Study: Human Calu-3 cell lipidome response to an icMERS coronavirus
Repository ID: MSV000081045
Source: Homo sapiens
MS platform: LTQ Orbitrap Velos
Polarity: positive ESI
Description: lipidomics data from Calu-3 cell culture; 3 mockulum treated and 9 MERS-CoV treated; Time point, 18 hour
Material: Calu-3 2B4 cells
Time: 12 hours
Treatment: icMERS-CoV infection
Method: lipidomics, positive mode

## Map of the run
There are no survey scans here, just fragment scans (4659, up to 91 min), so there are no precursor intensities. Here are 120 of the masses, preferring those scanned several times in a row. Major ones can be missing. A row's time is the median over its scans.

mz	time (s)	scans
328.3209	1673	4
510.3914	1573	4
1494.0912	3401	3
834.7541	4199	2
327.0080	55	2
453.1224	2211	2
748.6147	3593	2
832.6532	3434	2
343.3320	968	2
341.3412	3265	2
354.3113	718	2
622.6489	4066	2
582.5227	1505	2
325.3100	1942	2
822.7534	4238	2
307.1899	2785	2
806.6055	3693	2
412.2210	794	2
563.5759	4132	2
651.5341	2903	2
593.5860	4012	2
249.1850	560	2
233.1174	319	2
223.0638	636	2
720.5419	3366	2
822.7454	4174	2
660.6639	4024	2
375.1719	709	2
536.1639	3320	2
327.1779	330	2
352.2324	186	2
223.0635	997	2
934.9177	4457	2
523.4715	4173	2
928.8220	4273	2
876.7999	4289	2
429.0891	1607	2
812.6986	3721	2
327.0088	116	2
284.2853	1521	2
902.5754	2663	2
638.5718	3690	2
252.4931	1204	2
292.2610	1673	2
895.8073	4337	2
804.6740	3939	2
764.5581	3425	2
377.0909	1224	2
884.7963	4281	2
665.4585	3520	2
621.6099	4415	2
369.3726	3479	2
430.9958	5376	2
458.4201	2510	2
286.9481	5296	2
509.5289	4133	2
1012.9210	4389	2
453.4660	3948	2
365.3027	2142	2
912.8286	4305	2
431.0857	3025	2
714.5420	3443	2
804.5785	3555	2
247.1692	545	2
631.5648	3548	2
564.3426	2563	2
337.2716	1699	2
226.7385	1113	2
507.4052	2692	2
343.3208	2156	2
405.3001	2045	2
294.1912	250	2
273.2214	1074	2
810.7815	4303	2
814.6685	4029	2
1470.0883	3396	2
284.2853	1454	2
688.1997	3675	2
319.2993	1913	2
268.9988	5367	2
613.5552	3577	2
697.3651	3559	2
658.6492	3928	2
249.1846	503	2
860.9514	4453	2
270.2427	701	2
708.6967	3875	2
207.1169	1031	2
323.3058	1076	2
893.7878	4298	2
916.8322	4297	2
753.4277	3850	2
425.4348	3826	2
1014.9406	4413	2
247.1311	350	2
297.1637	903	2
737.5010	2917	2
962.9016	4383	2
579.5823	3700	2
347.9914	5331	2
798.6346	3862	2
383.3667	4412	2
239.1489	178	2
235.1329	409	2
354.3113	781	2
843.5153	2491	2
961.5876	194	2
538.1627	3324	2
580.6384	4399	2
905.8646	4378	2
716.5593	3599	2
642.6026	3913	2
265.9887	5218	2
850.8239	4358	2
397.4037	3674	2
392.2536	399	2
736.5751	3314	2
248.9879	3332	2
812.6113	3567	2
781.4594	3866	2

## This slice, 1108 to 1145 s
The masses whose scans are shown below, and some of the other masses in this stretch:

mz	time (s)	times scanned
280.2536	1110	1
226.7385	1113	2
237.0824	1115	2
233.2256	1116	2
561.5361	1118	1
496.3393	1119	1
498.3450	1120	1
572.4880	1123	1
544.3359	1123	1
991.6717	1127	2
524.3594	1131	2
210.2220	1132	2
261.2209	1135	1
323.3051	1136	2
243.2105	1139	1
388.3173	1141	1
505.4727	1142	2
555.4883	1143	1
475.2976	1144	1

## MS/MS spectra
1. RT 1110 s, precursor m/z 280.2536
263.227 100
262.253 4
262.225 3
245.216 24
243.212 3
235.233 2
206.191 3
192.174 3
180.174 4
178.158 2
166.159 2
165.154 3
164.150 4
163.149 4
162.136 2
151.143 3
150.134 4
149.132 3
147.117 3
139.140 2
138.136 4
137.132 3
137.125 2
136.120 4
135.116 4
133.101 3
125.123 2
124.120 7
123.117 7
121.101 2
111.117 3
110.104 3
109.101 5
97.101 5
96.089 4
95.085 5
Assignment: Mass differences fit NH3 to 263.227, H2O + NH3 to 245.216. No confident formula. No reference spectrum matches.

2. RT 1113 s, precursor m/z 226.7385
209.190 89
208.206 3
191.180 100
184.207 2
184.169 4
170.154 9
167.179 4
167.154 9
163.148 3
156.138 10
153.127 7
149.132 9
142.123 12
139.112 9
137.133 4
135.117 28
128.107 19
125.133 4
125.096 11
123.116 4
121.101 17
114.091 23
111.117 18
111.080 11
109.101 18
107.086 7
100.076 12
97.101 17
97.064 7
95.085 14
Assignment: No confident formula. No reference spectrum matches.

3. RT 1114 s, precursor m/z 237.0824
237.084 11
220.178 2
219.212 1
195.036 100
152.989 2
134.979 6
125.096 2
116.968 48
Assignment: Reads as inorganic or metal-containing ion.

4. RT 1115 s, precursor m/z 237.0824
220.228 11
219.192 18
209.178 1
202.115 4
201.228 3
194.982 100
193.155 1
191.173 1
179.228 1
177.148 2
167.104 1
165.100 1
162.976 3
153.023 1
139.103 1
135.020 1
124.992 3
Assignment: Reads as inorganic or metal-containing ion. A better scan would help confirm this.

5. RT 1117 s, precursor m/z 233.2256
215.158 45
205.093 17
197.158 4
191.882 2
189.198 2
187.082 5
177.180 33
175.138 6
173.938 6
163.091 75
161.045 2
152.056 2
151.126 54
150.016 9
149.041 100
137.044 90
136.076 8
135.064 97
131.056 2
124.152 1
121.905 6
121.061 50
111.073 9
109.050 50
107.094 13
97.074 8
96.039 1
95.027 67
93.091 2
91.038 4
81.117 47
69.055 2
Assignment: Ion formula C17H29+; adduct and structure open. A better scan would help confirm this. Much of the strong signal is not assigned to this ion.

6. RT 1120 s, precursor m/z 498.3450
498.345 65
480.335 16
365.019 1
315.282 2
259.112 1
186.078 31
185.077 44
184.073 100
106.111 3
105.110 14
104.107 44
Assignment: Ion formula probably C24H51NO7P+. What was isolated is the M+2 isotope of that ion.

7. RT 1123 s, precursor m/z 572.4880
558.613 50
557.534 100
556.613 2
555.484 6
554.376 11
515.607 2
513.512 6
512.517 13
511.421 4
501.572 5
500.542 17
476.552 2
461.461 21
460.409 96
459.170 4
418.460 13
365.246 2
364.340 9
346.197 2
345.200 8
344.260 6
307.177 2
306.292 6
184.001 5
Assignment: Ion formula probably C33H66NO6+. A better scan would help confirm this.

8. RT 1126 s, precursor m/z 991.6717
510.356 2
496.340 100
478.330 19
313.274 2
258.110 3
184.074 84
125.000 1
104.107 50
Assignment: Ion formula C48H101N2O14P2+; adduct and structure open. Likely class: Glycerophospholipids.
Peak formulas, by exact mass:
- 104.107 C5H14NO+
- 184.074 C5H15NO4P+

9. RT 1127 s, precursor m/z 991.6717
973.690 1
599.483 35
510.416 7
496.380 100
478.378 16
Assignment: Ion formula C48H101N2O14P2+; adduct and structure open. A better scan would help confirm this.
Peak formulas, by exact mass:
- 510.416 C30H56NO5+

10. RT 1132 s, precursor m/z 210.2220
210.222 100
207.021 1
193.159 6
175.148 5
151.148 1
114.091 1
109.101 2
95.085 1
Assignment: Mass differences fit C3H9N to 151.148. Small ions: 151.148 C11H19+, 109.101 C8H13+, 95.085 C7H11+. No confident formula. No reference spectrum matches.

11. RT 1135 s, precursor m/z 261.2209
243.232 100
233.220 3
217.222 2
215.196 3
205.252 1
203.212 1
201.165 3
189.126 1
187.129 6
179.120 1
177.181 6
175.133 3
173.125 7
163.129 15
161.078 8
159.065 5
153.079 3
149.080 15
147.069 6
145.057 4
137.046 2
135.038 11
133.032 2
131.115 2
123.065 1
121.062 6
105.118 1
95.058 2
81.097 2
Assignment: Ion formula C18H29O+; adduct and structure open. A better scan would help confirm this. Much of the strong signal is not assigned to this ion.

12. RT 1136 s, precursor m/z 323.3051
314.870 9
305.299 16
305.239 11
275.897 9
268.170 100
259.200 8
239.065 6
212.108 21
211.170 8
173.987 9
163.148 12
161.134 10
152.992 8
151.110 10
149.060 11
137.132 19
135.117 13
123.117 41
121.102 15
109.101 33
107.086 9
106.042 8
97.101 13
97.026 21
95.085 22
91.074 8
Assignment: Ion formula C20H39N2O+; adduct and structure open. A better scan would help confirm this.

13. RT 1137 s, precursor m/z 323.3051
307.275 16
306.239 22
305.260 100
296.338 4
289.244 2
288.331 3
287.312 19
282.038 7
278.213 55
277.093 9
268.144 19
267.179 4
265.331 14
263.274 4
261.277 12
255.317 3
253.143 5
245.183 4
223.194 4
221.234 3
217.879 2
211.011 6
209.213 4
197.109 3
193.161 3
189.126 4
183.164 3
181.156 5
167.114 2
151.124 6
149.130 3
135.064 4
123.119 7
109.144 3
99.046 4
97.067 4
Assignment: Ion formula probably C20H39N2O+. A better scan would help confirm this. Much of the strong signal is not assigned to this ion.

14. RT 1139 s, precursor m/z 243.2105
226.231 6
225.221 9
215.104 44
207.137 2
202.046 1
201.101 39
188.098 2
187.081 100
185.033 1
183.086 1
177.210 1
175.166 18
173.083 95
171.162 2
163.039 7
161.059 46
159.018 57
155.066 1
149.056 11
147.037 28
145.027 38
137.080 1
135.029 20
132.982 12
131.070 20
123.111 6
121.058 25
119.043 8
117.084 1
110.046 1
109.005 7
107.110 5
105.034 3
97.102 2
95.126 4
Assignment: Ion formula C18H27+; adduct and structure open. A better scan would help confirm this. Much of the strong signal is not assigned to this ion.

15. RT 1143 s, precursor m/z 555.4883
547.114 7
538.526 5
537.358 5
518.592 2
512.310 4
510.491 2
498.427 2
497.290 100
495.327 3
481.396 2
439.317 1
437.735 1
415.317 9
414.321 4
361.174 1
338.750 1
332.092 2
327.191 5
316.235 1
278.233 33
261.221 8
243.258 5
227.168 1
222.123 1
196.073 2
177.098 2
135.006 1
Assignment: Ion formula probably C36H63N2O2+. This ion alone may not settle the call. Much of the strong signal is not assigned to this ion.

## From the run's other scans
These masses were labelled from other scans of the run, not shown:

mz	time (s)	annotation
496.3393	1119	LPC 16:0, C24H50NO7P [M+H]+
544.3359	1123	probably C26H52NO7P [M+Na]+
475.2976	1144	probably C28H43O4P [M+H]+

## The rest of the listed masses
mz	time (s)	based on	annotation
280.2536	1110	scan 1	no label
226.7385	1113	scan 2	no label
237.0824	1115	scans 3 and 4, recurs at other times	probably an inorganic or metal-containing ion (perhaps background, or a peak's tail)
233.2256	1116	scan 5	probably C17H29+ (the spectrum may be mixed)
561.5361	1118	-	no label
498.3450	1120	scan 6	perhaps an isotope peak of C24H51NO7P+
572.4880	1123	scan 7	tentatively C33H66NO6+
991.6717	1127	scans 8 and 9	C48H101N2O14P2+
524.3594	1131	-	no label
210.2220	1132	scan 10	no label
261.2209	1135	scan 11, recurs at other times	probably C18H29O+ (the spectrum may be mixed) (perhaps background, or a peak's tail)
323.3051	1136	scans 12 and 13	probably C20H39N2O+
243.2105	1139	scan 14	probably C18H27+ (the spectrum may be mixed)
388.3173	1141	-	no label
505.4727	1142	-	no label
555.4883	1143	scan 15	tentatively C36H63N2O2+ (the spectrum may be mixed)